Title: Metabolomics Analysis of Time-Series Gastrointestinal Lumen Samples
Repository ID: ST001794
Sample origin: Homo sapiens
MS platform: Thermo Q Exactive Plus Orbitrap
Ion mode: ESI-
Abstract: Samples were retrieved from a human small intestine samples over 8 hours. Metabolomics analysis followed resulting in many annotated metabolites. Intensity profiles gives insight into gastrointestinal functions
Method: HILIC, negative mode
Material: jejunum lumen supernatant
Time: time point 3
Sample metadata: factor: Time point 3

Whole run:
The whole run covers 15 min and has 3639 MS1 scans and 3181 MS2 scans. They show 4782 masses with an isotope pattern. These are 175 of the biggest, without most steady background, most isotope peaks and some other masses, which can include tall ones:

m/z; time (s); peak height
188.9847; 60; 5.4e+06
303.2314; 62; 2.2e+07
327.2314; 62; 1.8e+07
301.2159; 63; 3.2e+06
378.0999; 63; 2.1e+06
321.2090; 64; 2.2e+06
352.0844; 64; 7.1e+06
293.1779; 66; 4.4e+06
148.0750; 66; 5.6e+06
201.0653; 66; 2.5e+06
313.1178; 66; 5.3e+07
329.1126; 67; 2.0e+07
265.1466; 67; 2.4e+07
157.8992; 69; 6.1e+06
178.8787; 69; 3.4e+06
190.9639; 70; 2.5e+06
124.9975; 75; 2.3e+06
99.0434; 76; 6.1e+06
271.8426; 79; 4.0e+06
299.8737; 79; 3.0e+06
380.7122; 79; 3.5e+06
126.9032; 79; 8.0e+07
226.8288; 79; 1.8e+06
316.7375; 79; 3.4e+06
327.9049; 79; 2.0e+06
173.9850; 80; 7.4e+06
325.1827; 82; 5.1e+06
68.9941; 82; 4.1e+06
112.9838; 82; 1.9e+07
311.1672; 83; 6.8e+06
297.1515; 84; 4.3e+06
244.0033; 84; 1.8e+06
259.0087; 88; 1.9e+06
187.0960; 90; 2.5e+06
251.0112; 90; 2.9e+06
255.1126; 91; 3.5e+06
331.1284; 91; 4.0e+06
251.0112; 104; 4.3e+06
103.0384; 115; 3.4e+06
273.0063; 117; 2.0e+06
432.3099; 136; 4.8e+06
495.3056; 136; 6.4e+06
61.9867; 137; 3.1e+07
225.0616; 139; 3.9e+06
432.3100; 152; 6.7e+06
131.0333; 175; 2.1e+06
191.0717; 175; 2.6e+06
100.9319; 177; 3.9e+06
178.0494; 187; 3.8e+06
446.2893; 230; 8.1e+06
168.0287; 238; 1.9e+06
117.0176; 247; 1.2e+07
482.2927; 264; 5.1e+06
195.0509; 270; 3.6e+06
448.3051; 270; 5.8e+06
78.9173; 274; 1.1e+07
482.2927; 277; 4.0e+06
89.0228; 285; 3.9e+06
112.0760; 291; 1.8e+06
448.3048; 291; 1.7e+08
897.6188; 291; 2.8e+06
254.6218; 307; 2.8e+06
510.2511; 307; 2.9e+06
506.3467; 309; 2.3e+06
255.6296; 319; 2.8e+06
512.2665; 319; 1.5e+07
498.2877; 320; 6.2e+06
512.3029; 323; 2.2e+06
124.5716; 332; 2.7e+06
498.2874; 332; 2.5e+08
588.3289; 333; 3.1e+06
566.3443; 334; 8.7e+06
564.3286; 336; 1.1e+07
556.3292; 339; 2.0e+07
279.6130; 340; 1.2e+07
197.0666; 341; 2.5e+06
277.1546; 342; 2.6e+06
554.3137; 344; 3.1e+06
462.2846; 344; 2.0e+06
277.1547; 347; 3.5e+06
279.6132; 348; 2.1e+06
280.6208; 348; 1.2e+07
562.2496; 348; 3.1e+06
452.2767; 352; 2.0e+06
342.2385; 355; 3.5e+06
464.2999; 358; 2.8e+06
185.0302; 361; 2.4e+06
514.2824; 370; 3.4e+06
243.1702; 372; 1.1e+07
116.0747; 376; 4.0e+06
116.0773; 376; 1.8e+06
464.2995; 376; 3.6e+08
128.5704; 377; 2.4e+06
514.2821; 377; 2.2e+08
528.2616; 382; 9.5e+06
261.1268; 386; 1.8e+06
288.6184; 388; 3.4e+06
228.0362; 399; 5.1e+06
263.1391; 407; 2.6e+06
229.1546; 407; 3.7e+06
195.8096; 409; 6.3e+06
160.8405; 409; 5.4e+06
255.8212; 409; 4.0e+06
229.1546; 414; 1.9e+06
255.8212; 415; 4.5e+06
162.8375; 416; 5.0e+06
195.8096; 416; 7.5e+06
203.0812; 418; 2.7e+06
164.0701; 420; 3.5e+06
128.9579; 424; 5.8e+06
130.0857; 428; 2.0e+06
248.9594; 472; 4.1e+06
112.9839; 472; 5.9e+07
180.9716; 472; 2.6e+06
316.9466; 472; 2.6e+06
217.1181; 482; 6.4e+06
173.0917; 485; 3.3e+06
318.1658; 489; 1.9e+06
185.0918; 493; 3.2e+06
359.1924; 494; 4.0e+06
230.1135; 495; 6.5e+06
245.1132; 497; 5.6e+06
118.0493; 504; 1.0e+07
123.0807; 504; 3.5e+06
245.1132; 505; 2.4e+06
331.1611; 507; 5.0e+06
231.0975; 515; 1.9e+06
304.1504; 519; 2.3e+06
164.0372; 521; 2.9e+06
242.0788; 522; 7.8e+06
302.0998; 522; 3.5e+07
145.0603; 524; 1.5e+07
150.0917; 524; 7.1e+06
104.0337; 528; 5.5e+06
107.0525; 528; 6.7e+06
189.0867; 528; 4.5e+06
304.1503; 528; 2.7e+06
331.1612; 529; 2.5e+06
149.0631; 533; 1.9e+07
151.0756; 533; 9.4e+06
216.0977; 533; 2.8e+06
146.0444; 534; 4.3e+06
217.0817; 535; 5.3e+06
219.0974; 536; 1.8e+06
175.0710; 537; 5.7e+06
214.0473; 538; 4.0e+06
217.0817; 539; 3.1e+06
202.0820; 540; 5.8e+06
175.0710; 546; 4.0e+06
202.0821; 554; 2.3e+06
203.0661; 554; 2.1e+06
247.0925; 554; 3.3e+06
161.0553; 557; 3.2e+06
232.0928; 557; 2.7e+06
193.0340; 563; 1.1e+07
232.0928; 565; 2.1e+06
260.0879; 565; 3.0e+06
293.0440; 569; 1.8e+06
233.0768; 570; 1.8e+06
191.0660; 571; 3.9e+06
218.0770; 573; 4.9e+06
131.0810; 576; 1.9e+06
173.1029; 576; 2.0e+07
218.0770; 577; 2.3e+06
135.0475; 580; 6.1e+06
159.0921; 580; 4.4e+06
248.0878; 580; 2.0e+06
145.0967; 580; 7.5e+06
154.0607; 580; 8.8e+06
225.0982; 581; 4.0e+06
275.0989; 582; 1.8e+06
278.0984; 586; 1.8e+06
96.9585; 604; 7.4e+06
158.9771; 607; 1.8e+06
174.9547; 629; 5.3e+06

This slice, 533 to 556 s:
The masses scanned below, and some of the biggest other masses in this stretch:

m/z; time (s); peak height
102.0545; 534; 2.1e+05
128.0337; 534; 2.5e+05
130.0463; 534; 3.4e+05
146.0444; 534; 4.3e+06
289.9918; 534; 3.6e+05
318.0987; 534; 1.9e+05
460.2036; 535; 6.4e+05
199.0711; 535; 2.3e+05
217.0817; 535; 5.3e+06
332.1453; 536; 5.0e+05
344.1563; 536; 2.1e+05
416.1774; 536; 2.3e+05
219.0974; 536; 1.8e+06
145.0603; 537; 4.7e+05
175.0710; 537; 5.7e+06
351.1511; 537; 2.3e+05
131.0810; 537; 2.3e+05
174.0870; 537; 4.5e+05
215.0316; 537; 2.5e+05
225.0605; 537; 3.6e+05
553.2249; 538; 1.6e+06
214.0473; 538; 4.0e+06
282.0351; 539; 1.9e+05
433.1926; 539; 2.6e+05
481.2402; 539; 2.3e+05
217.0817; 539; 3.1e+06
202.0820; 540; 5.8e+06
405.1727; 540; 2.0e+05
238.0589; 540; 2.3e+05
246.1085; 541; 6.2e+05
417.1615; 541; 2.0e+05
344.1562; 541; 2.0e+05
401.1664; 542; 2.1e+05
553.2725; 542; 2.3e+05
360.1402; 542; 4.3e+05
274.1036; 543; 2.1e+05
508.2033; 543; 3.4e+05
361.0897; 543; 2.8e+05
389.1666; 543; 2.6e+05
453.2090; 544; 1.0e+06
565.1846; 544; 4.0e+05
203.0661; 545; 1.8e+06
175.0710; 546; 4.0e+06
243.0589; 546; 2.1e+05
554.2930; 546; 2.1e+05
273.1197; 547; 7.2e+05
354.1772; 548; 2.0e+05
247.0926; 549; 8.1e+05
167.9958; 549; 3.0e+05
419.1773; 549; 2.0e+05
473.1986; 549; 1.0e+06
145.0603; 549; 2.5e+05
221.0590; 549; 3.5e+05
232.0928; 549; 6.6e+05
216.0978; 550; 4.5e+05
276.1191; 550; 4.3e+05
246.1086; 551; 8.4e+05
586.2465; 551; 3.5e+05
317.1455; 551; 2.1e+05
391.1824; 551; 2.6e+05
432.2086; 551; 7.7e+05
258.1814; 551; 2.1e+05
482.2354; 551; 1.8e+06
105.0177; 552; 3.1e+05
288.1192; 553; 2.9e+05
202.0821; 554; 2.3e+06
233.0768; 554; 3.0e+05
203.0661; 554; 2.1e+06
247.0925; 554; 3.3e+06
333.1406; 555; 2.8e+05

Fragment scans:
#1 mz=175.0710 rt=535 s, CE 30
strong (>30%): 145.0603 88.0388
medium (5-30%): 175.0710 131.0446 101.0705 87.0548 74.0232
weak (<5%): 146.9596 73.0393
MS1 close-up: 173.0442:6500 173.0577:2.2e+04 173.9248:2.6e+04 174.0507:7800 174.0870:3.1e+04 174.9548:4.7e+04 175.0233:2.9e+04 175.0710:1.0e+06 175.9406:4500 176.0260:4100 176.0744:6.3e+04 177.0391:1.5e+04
Composition C6H11N2O4-; not identified further. Estimated probability 1.00. Likely class: Carboxylic acids and derivatives.
Peak formulas, by exact mass:
- m/z 73.0393 C2H5N2O- (loss of C4H6O3)
- m/z 74.0232 C2H4NO2- (loss of C4H7NO2)
- m/z 87.0548 C3H7N2O- (loss of C3H4O3)
- m/z 88.0388 C3H6NO2- (loss of C3H5NO2)
- m/z 101.0705 C4H9N2O- (loss of C2H2O3)
- m/z 131.0446 C4H7N2O3- (loss of C2H4O)
- m/z 145.0603 C5H9N2O3- (loss of CH2O)
- m/z 175.0710 C6H11N2O4- precursor

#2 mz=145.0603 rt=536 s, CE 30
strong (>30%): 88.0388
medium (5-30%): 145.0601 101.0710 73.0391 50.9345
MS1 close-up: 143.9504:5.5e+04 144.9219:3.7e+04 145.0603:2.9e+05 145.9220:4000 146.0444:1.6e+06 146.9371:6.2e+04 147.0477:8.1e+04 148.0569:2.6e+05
Elutes with scan 1, which has this ion among its fragments, so it may be a piece broken off in the ion source. Going by this scan only: Composition C5H9N2O3-; not identified further. Possibly formed in the source. Estimated probability 1.00.
Peak formulas, by exact mass:
- m/z 73.0391 C2H5N2O- (loss of C3H4O2)
- m/z 88.0388 C3H6NO2- (loss of C2H3NO)
- m/z 101.0710 C4H9N2O- (loss of CO2)
- m/z 145.0601 C5H9N2O3- precursor

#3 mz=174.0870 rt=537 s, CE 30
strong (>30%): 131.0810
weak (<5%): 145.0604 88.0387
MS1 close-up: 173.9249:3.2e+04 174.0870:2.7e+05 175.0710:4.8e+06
Likely formula C6H13N3O3 ([M-H]-, ion C6H12N3O3-). Estimated probability 0.98. Likely class: Carboxylic acids and derivatives.
Peak formulas, by exact mass:
- m/z 88.0387 C3H6NO2- (loss of C3H6N2O)
- m/z 131.0810 C5H11N2O2- (loss of HNCO)
- m/z 145.0604 C5H9N2O3- (loss of CH3N)
Structure candidates for C6H13N3O3 [M-H]-, most likely first:
- Citrulline, NC(=O)NCCCC(N)C(=O)O: 0.36
- 5-amino-2-(carbamoylamino)pentanoic acid, NCCCC(NC(N)=O)C(=O)O: 0.04
- N-[2-(carbamoylamino)ethyl]-2-methoxyacetamide, COCC(=O)NCCNC(N)=O: 0.04
- not listed: 0.56

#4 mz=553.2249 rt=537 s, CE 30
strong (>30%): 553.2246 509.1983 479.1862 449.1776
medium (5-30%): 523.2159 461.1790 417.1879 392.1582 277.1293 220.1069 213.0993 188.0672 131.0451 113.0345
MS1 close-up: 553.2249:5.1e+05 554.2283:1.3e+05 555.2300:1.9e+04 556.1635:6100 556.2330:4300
Composition C23H33N6O10-; not identified further. Estimated probability 0.91. Likely class: Polypeptides.
Peak formulas, by exact mass:
- m/z 113.0345 C4H5N2O2-
- m/z 131.0451 C4H7N2O3-
- m/z 220.1069 C11H14N3O2-
- m/z 392.1582 C22H22N3O4-
- m/z 449.1776 C19H25N6O7- (loss of C4H8O3)
- m/z 461.1790 C22H27N3O8-•
- m/z 479.1862 C20H27N6O8- (loss of C3H6O2)
- m/z 509.1983 C21H29N6O9- (loss of C2H4O)
- m/z 553.2246 C23H33N6O10- precursor

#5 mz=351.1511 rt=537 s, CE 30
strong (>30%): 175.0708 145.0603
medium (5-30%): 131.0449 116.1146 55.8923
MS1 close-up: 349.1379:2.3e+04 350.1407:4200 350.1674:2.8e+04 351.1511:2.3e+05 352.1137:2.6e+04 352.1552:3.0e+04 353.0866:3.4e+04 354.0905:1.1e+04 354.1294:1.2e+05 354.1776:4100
Composition C12H23N4O8-; not identified further. Another ion of the same compound would help confirm this. Estimated probability 0.97.
Peak formulas, by exact mass:
- m/z 131.0449 C4H7N2O3-
- m/z 145.0603 C5H9N2O3-
- m/z 175.0708 C6H11N2O4- (loss of C6H12N2O4)

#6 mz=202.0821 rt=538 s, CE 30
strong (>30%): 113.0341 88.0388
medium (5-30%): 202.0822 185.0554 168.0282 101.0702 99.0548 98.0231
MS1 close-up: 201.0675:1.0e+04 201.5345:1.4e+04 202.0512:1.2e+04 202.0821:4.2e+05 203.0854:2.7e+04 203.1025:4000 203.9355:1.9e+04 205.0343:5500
Ion formula probably C7H12N3O4-. Possibly formed in the source. Estimated probability 0.88.
Peak formulas, by exact mass:
- m/z 88.0388 C3H6NO2- (loss of C4H6N2O2)
- m/z 98.0231 C4H4NO2- (loss of C3H8N2O2)
- m/z 99.0548 C4H7N2O- (loss of C3H5NO3)
- m/z 101.0702 C4H9N2O- (loss of C3H3NO3)
- m/z 113.0341 C4H5N2O2- (loss of C3H7NO2)
- m/z 185.0554 C7H9N2O4- (loss of NH3)
- m/z 202.0822 C7H12N3O4- precursor

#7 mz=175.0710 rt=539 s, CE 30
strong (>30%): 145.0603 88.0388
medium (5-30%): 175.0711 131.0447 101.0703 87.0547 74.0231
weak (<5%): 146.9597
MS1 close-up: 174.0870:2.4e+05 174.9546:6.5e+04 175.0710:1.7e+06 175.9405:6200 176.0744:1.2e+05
Composition C6H11N2O4-; not identified further. Estimated probability 1.00. Likely class: Carboxylic acids and derivatives.
Peak formulas, by exact mass:
- m/z 74.0231 C2H4NO2- (loss of C4H7NO2)
- m/z 87.0547 C3H7N2O- (loss of C3H4O3)
- m/z 88.0388 C3H6NO2- (loss of C3H5NO2)
- m/z 101.0703 C4H9N2O- (loss of C2H2O3)
- m/z 131.0447 C4H7N2O3- (loss of C2H4O)
- m/z 145.0603 C5H9N2O3- (loss of CH2O)
- m/z 175.0711 C6H11N2O4- precursor

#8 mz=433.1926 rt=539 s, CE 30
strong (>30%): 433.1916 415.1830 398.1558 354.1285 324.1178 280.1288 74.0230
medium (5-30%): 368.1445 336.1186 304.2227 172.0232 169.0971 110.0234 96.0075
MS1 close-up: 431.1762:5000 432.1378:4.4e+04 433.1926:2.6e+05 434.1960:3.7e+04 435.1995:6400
Likely formula C16H28N4O7 ([M+HCOO]-, ion C17H29N4O9-). Another ion of the same compound would help confirm this. Estimated probability 0.77.
Peak formulas, by exact mass:
- m/z 74.0230 C2H4NO2-
- m/z 96.0075 C4H2NO2-
- m/z 110.0234 C5H4NO2-
- m/z 169.0971 C8H13N2O2-
- m/z 172.0232 C6H6NO5-
- m/z 324.1178 C14H18N3O6-
- m/z 336.1186 C15H18N3O6-
- m/z 354.1285 C15H20N3O7-
- m/z 368.1445 C16H22N3O7-
- m/z 398.1558 C17H24N3O8- (loss of H2O + NH3)
- m/z 433.1916 C17H29N4O9- precursor

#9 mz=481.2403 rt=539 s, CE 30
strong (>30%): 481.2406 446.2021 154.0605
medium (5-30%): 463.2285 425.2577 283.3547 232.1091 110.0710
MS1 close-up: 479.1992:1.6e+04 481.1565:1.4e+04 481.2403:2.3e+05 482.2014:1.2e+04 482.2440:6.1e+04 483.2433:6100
Losses from the precursor: H2O + NH3 to 446.2021. No confident formula. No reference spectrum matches.

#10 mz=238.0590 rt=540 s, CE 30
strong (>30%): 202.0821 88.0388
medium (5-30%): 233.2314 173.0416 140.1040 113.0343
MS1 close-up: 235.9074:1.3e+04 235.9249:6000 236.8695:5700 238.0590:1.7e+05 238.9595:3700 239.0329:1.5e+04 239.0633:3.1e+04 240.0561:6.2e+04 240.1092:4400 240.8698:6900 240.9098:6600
Elutes with scan 6, and together they fit one molecule, C7H13N3O4, as [M-H]- there and [M+Cl]- here. Going by this scan only: Losses from the precursor: HCl to 202.0821. Candidate ion formulas, none certain: C7H13ClN3O4-, score 0.17. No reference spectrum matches.

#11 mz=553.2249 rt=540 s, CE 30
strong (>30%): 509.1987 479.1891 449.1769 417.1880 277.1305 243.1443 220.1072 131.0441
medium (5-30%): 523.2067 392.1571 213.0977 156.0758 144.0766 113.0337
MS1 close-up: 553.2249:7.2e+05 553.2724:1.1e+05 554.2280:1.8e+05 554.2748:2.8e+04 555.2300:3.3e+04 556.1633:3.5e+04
Composition C23H33N6O10-; not identified further. Estimated probability 0.91. Likely class: Polypeptides.
Peak formulas, by exact mass:
- m/z 113.0337 C4H5N2O2-
- m/z 131.0441 C4H7N2O3-
- m/z 144.0766 C5H10N3O2-
- m/z 156.0758 C6H10N3O2-
- m/z 213.0977 C8H13N4O3-
- m/z 220.1072 C11H14N3O2-
- m/z 243.1443 C10H19N4O3-
- m/z 277.1305 C18H17N2O-
- m/z 392.1571 C22H22N3O4-
- m/z 449.1769 C19H25N6O7- (loss of C4H8O3)
- m/z 479.1891 C22H29N3O9-•
- m/z 509.1987 C21H29N6O9- (loss of C2H4O)
- m/z 523.2067 C22H31N6O9- (loss of CH2O)

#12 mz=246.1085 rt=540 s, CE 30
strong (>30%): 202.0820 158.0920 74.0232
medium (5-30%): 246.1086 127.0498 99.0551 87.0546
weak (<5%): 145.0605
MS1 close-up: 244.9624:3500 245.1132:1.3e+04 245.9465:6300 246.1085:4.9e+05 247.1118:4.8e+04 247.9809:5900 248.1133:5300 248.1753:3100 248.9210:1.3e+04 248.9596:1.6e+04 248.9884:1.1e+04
Likely formula C9H17N3O5 ([M-H]-, ion C9H16N3O5-). Estimated probability 0.94.
Peak formulas, by exact mass:
- m/z 74.0232 C2H4NO2- (loss of C7H12N2O3)
- m/z 87.0546 C3H7N2O- (loss of C6H9NO4)
- m/z 99.0551 C4H7N2O- (loss of C5H9NO4)
- m/z 127.0498 C5H7N2O2- (loss of C4H9NO3)
- m/z 145.0605 C5H9N2O3- (loss of C4H7NO2)
- m/z 158.0920 C6H12N3O2- (loss of C3H4O3)
- m/z 202.0820 C7H12N3O4- (loss of C2H4O)
- m/z 246.1086 C9H16N3O5- precursor

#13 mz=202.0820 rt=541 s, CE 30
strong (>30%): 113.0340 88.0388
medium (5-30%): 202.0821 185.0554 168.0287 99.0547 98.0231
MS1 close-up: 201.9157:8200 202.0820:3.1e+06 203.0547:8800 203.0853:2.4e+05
Composition C7H12N3O4-; not identified further. Estimated probability 0.96. Likely class: Carboxylic acids and derivatives. A better scan would help confirm this.
Peak formulas, by exact mass:
- m/z 88.0388 C3H6NO2- (loss of C4H6N2O2)
- m/z 98.0231 C4H4NO2- (loss of C3H8N2O2)
- m/z 99.0547 C4H7N2O- (loss of C3H5NO3)
- m/z 113.0340 C4H5N2O2- (loss of C3H7NO2)
- m/z 185.0554 C7H9N2O4- (loss of NH3)
- m/z 202.0821 C7H12N3O4- precursor

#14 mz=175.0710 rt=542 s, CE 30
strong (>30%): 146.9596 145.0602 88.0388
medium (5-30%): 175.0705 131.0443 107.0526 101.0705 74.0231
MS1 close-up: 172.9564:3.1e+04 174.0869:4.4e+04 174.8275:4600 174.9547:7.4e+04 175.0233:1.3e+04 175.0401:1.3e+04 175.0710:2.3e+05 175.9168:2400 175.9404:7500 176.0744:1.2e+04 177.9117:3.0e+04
Likely formula C6H12N2O4 ([M-H]-, ion C6H11N2O4-). Estimated probability 0.94. Likely class: Carboxylic acids and derivatives.
Peak formulas, by exact mass:
- m/z 74.0231 C2H4NO2- (loss of C4H7NO2)
- m/z 88.0388 C3H6NO2- (loss of C3H5NO2)
- m/z 101.0705 C4H9N2O- (loss of C2H2O3)
- m/z 131.0443 C4H7N2O3- (loss of C2H4O)
- m/z 145.0602 C5H9N2O3- (loss of CH2O)
- m/z 175.0705 C6H11N2O4- precursor
Structure candidates for C6H12N2O4 [M-H]-, most likely first:
- H-Thr-Gly-OH, CC(O)C(N)C(=O)NCC(=O)O: 0.43
- H-ser-ala-oh, CC(NC(=O)C(N)CO)C(=O)O: 0.07
- Glycyl-dl-threonine, CC(O)C(NC(=O)CN)C(=O)O: 0.06
- not listed: 0.44

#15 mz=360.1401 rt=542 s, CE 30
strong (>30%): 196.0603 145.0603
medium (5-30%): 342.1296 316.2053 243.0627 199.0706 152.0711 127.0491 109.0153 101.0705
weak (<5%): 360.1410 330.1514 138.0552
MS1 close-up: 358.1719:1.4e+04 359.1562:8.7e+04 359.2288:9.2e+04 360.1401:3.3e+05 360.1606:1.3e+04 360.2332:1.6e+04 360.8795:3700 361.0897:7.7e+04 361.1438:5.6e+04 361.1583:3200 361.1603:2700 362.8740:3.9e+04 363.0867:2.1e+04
Ion formula probably C14H22N3O8-. Estimated probability 0.51.
Peak formulas, by exact mass:
- m/z 101.0705 C4H9N2O-
- m/z 109.0153 C5H3NO2-•
- m/z 127.0491 C5H7N2O2-
- m/z 138.0552 C7H8NO2-
- m/z 145.0603 C5H9N2O3-
- m/z 152.0711 C8H10NO2-
- m/z 196.0603 C9H10NO4- (loss of C5H12N2O4)
- m/z 199.0706 C8H11N2O4- (loss of C6H11NO4)
- m/z 342.1296 C14H20N3O7- (loss of H2O)
- m/z 360.1410 C14H22N3O8- precursor
Structure candidates for C14H23N3O8 [M-H]-, most likely first:
- Glu-Asp-Val, CC(C)C(NC(=O)C(CC(=O)O)NC(=O)C(N)CCC(=O)O)C(=O)O: 0.34
- not listed: 0.66

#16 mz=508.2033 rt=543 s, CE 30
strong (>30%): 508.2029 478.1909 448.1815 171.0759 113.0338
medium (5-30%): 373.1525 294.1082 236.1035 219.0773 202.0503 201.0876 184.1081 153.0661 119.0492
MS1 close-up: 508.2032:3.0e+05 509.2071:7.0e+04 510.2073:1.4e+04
Losses from the precursor: CH2O to 478.1909, C2H4O2 to 448.1815. No confident formula. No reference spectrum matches.

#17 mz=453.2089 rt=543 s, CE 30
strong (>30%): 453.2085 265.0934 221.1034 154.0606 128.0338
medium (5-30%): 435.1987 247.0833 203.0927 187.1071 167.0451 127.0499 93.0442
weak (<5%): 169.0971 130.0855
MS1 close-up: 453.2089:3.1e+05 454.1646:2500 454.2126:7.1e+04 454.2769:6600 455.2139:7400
Likely formula C19H30N6O7 ([M-H]-, ion C19H29N6O7-). Estimated probability 0.99. Likely class: Polypeptides.
Peak formulas, by exact mass:
- m/z 93.0442 C5H5N2-
- m/z 127.0499 C5H7N2O2-
- m/z 128.0338 C5H6NO3-
- m/z 130.0855 C6H12NO2-
- m/z 154.0606 C6H8N3O2-
- m/z 167.0451 C7H7N2O3-
- m/z 169.0971 C8H13N2O2-
- m/z 187.1071 C8H15N2O3-
- m/z 203.0927 C10H11N4O-
- m/z 453.2085 C19H29N6O7- precursor

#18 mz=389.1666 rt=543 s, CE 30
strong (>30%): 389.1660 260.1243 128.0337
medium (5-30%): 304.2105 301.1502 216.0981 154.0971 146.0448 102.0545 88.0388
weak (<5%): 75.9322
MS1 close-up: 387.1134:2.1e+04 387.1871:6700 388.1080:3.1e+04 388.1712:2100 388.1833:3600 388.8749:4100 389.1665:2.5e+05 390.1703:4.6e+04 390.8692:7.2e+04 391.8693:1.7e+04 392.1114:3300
Losses from the precursor: C5H7NO3 to 260.1243. Candidate ion formulas, none certain: C15H25N4O8-, score 0.24. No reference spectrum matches.

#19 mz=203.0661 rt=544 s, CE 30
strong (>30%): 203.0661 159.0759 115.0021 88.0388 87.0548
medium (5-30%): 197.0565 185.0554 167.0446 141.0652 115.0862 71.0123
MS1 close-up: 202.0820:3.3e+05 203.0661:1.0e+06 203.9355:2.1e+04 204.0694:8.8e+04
Composition C7H11N2O5-; not identified further. Estimated probability 1.00.
Peak formulas, by exact mass:
- m/z 71.0123 C3H3O2- (loss of C4H8N2O3)
- m/z 87.0548 C3H7N2O- (loss of C4H4O4)
- m/z 88.0388 C3H6NO2- (loss of C4H5NO3)
- m/z 115.0021 C4H3O4- (loss of C3H8N2O)
- m/z 115.0862 C5H11N2O- (loss of C2O4)
- m/z 141.0652 C6H9N2O2- (loss of CH2O3)
- m/z 159.0759 C6H11N2O3- (loss of CO2)
- m/z 167.0446 C7H7N2O3- (loss of 2 H2O)
- m/z 185.0554 C7H9N2O4- (loss of H2O)
- m/z 203.0661 C7H11N2O5- precursor

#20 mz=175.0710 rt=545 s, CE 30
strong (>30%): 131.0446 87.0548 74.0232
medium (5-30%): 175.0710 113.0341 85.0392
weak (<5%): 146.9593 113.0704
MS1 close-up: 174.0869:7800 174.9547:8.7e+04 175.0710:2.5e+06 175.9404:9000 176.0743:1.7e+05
Likely formula C6H12N2O4 ([M-H]-, ion C6H11N2O4-). Estimated probability 1.00.
Peak formulas, by exact mass:
- m/z 74.0232 C2H4NO2- (loss of C4H7NO2)
- m/z 85.0392 C3H5N2O- (loss of C3H6O3)
- m/z 87.0548 C3H7N2O- (loss of C3H4O3)
- m/z 113.0341 C4H5N2O2- (loss of C2H6O2)
- m/z 113.0704 C5H9N2O- (loss of CH2O3)
- m/z 131.0446 C4H7N2O3- (loss of C2H4O)
- m/z 175.0710 C6H11N2O4- precursor
Structure candidates for C6H12N2O4 [M-H]-, most likely first:
- H-Thr-Gly-OH, CC(O)C(N)C(=O)NCC(=O)O: 0.49
- Glycyl-dl-threonine, CC(O)C(NC(=O)CN)C(=O)O: 0.23
- not listed: 0.28

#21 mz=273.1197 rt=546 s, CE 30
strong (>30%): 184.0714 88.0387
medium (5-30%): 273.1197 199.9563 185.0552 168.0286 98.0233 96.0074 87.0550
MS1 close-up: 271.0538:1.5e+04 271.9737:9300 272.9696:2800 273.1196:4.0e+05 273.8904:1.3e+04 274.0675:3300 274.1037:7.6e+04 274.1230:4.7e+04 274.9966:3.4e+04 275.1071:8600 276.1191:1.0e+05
Composition C10H17N4O5-; not identified further. Estimated probability 1.00.
Peak formulas, by exact mass:
- m/z 87.0550 C3H7N2O- (loss of C7H10N2O4)
- m/z 88.0387 C3H6NO2- (loss of C7H11N3O3)
- m/z 96.0074 C4H2NO2- (loss of C6H15N3O3)
- m/z 98.0233 C4H4NO2- (loss of C6H13N3O3)
- m/z 168.0286 C7H6NO4- (loss of C3H11N3O)
- m/z 184.0714 C7H10N3O3- (loss of C3H7NO2)
- m/z 185.0552 C7H9N2O4- (loss of C3H8N2O)
- m/z 273.1197 C10H17N4O5- precursor

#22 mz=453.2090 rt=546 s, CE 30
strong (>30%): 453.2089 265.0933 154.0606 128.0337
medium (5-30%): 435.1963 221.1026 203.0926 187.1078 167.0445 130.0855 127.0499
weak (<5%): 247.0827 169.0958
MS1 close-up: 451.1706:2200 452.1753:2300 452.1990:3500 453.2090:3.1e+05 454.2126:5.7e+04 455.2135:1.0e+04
Composition C19H29N6O7-; not identified further. Estimated probability 0.99. Likely class: Polypeptides.
Peak formulas, by exact mass:
- m/z 127.0499 C5H7N2O2-
- m/z 128.0337 C5H6NO3-
- m/z 130.0855 C6H12NO2-
- m/z 154.0606 C6H8N3O2-
- m/z 167.0445 C7H7N2O3-
- m/z 169.0958 C8H13N2O2-
- m/z 187.1078 C8H15N2O3-
- m/z 203.0926 C10H11N4O-
- m/z 221.1026 C10H13N4O2-
- m/z 435.1963 C19H27N6O6- (loss of H2O)
- m/z 453.2089 C19H29N6O7- precursor

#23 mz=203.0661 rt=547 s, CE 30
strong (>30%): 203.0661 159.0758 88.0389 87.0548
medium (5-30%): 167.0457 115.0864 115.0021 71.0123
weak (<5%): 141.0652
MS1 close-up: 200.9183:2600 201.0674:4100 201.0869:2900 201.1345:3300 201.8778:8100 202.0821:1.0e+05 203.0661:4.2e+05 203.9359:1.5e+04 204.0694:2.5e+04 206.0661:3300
Composition C7H11N2O5-; not identified further. Estimated probability 1.00.
Peak formulas, by exact mass:
- m/z 71.0123 C3H3O2- (loss of C4H8N2O3)
- m/z 87.0548 C3H7N2O- (loss of C4H4O4)
- m/z 88.0389 C3H6NO2- (loss of C4H5NO3)
- m/z 115.0021 C4H3O4- (loss of C3H8N2O)
- m/z 115.0864 C5H11N2O- (loss of C2O4)
- m/z 141.0652 C6H9N2O2- (loss of CH2O3)
- m/z 159.0758 C6H11N2O3- (loss of CO2)
- m/z 167.0457 C7H7N2O3- (loss of 2 H2O)
- m/z 203.0661 C7H11N2O5- precursor

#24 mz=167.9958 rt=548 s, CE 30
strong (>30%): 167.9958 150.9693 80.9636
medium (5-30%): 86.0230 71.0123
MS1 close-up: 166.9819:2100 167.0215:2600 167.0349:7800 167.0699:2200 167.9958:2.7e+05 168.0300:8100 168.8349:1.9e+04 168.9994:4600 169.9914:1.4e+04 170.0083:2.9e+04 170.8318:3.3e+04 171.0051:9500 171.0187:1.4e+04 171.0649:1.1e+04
Composition C3H6NO5S-; not identified further. Estimated probability 1.00.
Peak formulas, by exact mass:
- m/z 71.0123 C3H3O2- (loss of H3NO3S)
- m/z 80.9636 HO3S- (loss of C3H5NO2)
- m/z 86.0230 C3H4NO2- (loss of H2O3S)
- m/z 150.9693 C3H3O5S- (loss of NH3)
- m/z 167.9958 C3H6NO5S- precursor

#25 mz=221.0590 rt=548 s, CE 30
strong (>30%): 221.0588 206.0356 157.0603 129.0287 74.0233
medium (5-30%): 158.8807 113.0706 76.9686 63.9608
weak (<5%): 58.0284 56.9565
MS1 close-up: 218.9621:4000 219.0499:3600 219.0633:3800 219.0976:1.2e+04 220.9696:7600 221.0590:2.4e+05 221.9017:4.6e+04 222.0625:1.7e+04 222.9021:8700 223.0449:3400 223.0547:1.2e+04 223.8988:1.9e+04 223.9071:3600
Likely formula C7H14N2O4S ([M-H]-, ion C7H13N2O4S-). Estimated probability 0.90.
Peak formulas, by exact mass:
- m/z 58.0284 C2H4NO- (loss of C5H9NO3S)
- m/z 74.0233 C2H4NO2- (loss of C5H9NO2S)
- m/z 76.9686 CHO2S- (loss of C6H12N2O2)
- m/z 113.0706 C5H9N2O- (loss of C2H4O3S)
- m/z 129.0287 C4H5N2O3- (loss of C3H8OS)
- m/z 157.0603 C6H9N2O3- (loss of CH4OS)
- m/z 221.0588 C7H13N2O4S- precursor
Structure candidates for C7H14N2O4S [M-H]-, most likely first:
- 2-[[(2S)-2-amino-4-methylsulfinylbutanoyl]amino]acetic acid, CS(=O)CCC(N)C(=O)NCC(=O)O (in silico): 0.15
- not listed: 0.85

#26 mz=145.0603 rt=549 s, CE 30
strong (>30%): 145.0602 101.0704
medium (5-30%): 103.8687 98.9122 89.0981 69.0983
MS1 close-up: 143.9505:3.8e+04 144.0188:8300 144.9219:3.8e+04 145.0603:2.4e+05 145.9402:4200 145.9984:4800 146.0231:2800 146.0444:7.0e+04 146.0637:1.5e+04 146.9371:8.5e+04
Ion formula probably C5H9N2O3-.

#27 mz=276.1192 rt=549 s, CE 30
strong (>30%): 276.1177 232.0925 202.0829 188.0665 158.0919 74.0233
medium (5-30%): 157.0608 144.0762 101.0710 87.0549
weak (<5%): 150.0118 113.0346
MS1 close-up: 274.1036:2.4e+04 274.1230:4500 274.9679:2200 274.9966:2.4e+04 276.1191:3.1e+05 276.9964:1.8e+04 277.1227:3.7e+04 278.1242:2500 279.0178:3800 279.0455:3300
Composition C10H18N3O6-; not identified further. Estimated probability 1.00.
Peak formulas, by exact mass:
- m/z 74.0233 C2H4NO2-
- m/z 87.0549 C3H7N2O- (loss of C7H11NO5)
- m/z 101.0710 C4H9N2O- (loss of C6H9NO5)
- m/z 113.0346 C4H5N2O2- (loss of C6H13NO4)
- m/z 144.0762 C5H10N3O2- (loss of C5H8O4)
- m/z 157.0608 C6H9N2O3- (loss of C4H9NO3)
- m/z 158.0919 C6H12N3O2- (loss of C4H6O4)
- m/z 188.0665 C6H10N3O4- (loss of C4H8O2)
- m/z 232.0925 C8H14N3O5- (loss of C2H4O)
- m/z 276.1177 C10H18N3O6- precursor

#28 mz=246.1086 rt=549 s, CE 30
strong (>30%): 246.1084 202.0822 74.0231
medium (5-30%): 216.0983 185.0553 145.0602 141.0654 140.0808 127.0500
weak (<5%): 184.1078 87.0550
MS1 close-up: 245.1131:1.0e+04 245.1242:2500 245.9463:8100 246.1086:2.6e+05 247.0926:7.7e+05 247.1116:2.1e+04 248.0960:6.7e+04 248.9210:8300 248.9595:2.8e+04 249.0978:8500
Likely formula C9H17N3O5 ([M-H]-, ion C9H16N3O5-). Estimated probability 1.00.
Peak formulas, by exact mass:
- m/z 74.0231 C2H4NO2- (loss of C7H12N2O3)
- m/z 87.0550 C3H7N2O- (loss of C6H9NO4)
- m/z 127.0500 C5H7N2O2- (loss of C4H9NO3)
- m/z 140.0808 C6H10N3O- (loss of C3H6O4)
- m/z 141.0654 C6H9N2O2- (loss of C3H7NO3)
- m/z 145.0602 C5H9N2O3- (loss of C4H7NO2)
- m/z 184.1078 C8H14N3O2- (loss of CH2O3)
- m/z 185.0553 C7H9N2O4- (loss of C2H7NO)
- m/z 202.0822 C7H12N3O4- (loss of C2H4O)
- m/z 216.0983 C8H14N3O4- (loss of CH2O)
- m/z 246.1084 C9H16N3O5- precursor

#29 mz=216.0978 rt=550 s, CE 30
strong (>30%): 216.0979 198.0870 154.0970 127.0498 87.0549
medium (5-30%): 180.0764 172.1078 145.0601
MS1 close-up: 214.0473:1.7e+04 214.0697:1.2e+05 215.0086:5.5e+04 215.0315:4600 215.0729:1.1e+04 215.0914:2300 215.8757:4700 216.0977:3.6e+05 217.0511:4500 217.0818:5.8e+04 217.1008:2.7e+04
Level 2: Alanyl-l-glutamine | C8H15N3O4 | [M-H]- | CC(N)C(=O)NC(CCC(N)=O)C(=O)O.
Peak formulas, by exact mass:
- m/z 87.0549 C3H7N2O- (loss of C5H7NO3)
- m/z 127.0498 C5H7N2O2- (loss of C3H7NO2)
- m/z 145.0601 C5H9N2O3- (loss of C3H5NO)
- m/z 154.0970 C7H12N3O- (loss of CH2O3)
- m/z 172.1078 C7H14N3O2- (loss of CO2)
- m/z 180.0764 C8H10N3O2- (loss of 2 H2O)
- m/z 198.0870 C8H12N3O3- (loss of H2O)
- m/z 216.0979 C8H14N3O4- precursor

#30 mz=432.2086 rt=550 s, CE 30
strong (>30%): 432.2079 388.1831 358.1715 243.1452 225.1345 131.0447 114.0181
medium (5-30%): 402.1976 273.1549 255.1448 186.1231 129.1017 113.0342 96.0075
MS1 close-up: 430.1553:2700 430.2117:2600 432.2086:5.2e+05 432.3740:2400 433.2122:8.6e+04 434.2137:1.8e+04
Losses from the precursor: CH2O to 402.1976. No confident formula. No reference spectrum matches.

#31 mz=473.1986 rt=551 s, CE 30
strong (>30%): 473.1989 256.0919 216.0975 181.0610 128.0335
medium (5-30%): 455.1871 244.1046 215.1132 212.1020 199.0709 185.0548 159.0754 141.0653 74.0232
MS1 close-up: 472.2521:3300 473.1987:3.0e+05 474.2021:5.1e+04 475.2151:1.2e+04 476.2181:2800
Ion formula probably C18H29N6O9-. Estimated probability 0.82.
Peak formulas, by exact mass:
- m/z 74.0232 C2H4NO2-
- m/z 128.0335 C5H6NO3-
- m/z 141.0653 C6H9N2O2-
- m/z 159.0754 C6H11N2O3-
- m/z 181.0610 C8H9N2O3-
- m/z 212.1020 C9H14N3O3-
- m/z 215.1132 C8H15N4O3-
- m/z 216.0975 C8H14N3O4-
- m/z 256.0919 C10H14N3O5-
- m/z 455.1871 C18H27N6O8- (loss of H2O)
- m/z 473.1989 C18H29N6O9- precursor

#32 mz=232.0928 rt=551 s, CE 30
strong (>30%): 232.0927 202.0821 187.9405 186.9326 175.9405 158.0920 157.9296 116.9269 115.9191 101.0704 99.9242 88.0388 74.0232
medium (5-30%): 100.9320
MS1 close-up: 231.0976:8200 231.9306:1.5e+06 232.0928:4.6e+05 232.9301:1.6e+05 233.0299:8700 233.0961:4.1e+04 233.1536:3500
Elutes with scan 27, which has this ion among its fragments, so it may be a piece formed before the scan. From this scan alone: Likely formula C8H15N3O5 ([M-H]-, ion C8H14N3O5-). Some main peaks are unassigned, so the spectrum may be mixed. The spectrum may be mixed.

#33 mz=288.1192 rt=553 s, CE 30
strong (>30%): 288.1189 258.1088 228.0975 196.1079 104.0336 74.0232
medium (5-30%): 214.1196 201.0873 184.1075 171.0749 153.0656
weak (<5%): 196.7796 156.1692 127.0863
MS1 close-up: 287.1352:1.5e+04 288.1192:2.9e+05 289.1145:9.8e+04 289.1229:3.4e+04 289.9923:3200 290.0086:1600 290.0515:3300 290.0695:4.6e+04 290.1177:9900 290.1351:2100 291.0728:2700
Ion formula probably C11H18N3O6-. Estimated probability 0.79.
Peak formulas, by exact mass:
- m/z 74.0232 C2H4NO2-
- m/z 104.0336 C3H6NO3- (loss of C8H12N2O3)
- m/z 127.0863 C6H11N2O- (loss of C5H7NO5)
- m/z 153.0656 C7H9N2O2- (loss of C4H9NO4)
- m/z 171.0749 C7H11N2O3- (loss of C4H7NO3)
- m/z 184.1075 C8H14N3O2- (loss of C3H4O4)
- m/z 196.1079 C9H14N3O2- (loss of C2H4O4)
- m/z 201.0873 C8H13N2O4- (loss of C3H5NO2)
- m/z 228.0975 C9H14N3O4- (loss of C2H4O2)
- m/z 258.1088 C10H16N3O5- (loss of CH2O)
- m/z 288.1189 C11H18N3O6- precursor

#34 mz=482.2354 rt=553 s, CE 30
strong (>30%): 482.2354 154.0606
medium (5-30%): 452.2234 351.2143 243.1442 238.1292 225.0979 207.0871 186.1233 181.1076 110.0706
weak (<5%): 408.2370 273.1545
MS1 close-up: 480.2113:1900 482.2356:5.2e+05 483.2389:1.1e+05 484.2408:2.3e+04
Likely formula C20H33N7O7 ([M-H]-, ion C20H32N7O7-). Estimated probability 0.97.
Peak formulas, by exact mass:
- m/z 110.0706 C5H8N3-
- m/z 154.0606 C6H8N3O2-
- m/z 186.1233 C8H16N3O2-
- m/z 207.0871 C9H11N4O2-
- m/z 225.0979 C9H13N4O3-
- m/z 238.1292 C10H16N5O2-
- m/z 243.1442 C10H19N4O3-
- m/z 273.1545 C11H21N4O4-
- m/z 452.2234 C19H30N7O6- (loss of CH2O)
- m/z 482.2354 C20H32N7O7- precursor

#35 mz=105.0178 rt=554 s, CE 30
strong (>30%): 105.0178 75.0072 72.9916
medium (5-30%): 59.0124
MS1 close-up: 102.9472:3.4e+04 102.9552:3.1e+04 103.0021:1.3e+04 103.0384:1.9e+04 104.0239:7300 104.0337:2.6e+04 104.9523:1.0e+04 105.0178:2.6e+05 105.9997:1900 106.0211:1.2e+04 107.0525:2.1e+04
Ion formula probably C3H5O4-. Estimated probability 0.85.
Peak formulas, by exact mass:
- m/z 59.0124 C2H3O2- (loss of CH2O2)
- m/z 72.9916 C2HO3- (loss of CH4O)
- m/z 75.0072 C2H3O3- (loss of CH2O)
- m/z 105.0178 C3H5O4- precursor

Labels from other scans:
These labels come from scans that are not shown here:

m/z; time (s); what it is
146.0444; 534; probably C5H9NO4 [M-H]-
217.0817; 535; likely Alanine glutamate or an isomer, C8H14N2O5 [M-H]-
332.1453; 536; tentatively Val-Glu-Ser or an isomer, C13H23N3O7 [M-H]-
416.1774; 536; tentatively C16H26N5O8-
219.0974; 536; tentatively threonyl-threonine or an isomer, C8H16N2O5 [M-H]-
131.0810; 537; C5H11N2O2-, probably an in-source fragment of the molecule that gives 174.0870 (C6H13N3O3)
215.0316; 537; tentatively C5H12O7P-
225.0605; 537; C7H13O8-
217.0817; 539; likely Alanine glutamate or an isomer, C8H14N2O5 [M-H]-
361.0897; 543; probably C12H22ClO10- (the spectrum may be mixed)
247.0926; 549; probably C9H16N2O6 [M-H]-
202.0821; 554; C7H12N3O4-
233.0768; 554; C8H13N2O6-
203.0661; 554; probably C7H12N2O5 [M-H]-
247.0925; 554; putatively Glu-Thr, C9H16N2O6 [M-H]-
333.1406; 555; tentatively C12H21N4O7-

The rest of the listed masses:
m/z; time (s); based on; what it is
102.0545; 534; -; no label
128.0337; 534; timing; probably [M-H-H2O]- of the molecule that gives 146.0444 (C5H9NO4)
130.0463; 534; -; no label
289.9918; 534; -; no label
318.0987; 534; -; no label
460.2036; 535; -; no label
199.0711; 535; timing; probably [M-H-H2O]- of the molecule that gives 217.0817 (likely Alanine glutamate or an isomer)
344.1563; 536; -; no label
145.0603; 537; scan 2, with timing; C5H9N2O3-, probably an in-source fragment of the molecule that gives 175.0710 (C6H12N2O4)
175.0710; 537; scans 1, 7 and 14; probably C6H12N2O4 [M-H]-
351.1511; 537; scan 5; probably C12H23N4O8-
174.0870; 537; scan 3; probably C6H13N3O3 [M-H]-
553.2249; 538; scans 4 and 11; C23H33N6O10-
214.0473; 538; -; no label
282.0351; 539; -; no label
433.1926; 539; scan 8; probably C16H28N4O7 [M+HCOO]-
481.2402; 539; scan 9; no label
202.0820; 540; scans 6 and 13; tentatively C7H12N3O4-, which with 238.0589 and 405.1727 fits [M-H]- of C7H13N3O4
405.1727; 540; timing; probably [2M-H]- of the molecule that gives 202.0820 (tentatively C7H13N3O4)
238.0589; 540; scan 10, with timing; probably [M+Cl]- of the molecule that gives 202.0820 (tentatively C7H13N3O4)
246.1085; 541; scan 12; probably C9H17N3O5 [M-H]-
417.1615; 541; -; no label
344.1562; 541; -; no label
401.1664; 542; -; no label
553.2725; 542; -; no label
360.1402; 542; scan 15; tentatively C14H22N3O8-
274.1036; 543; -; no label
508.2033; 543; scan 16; no label
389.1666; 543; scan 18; no label
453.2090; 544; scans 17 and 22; probably C19H30N6O7 [M-H]-
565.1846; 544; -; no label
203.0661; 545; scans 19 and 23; C7H11N2O5-
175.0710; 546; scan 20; probably C6H12N2O4 [M-H]-
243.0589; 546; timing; probably [M-H+HCOONa]- of the molecule that gives 175.0710 (C6H12N2O4)
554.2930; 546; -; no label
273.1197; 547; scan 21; C10H17N4O5-
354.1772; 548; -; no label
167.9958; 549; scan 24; C3H6NO5S-
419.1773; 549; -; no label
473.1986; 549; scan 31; tentatively C18H29N6O9-
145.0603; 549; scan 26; tentatively C5H9N2O3-
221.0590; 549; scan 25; probably C7H14N2O4S [M-H]-
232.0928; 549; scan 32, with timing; C8H14N3O5-, probably an in-source fragment of the molecule that gives 276.1191 (C10H18N3O6-)
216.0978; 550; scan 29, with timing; putatively Alanyl-l-glutamine, C8H15N3O4 [M-H]-, though it may just be an in-source fragment of the molecule that gives 473.1986 (tentatively C18H29N6O9-)
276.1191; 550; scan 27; C10H18N3O6-
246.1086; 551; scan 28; probably C9H17N3O5 [M-H]-
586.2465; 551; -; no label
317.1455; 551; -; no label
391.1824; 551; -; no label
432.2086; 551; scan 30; no label
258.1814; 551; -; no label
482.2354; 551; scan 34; probably C20H33N7O7 [M-H]-
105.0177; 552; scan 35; tentatively C3H5O4-
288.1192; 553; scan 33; tentatively C11H18N3O6-

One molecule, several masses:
- At 534 s, 2 masses probably come from one molecule, C5H9NO4: 146.0444 [M-H]- and 128.0337 [M-H-H2O]-.
- At 535 s, 2 masses probably come from one molecule, likely Alanine glutamate or an isomer (C8H14N2O5): 217.0817 [M-H]- and 199.0711 [M-H-H2O]-.
- At 537 s, 2 masses probably come from one molecule, C6H12N2O4: 175.0710 [M-H]- and 145.0603 fragment.
- At 537 s, 2 masses probably come from one molecule, C6H13N3O3: 174.0870 [M-H]- and 131.0810 fragment.
- At 540 s, 3 masses probably come from one molecule, C7H13N3O4: 202.0820 [M-H]-, 238.0589 [M+Cl]- and 405.1727 [2M-H]-.
- At 546 s, 2 masses probably come from one molecule, C6H12N2O4: 175.0710 [M-H]- and 243.0589 [M-H+HCOONa]-.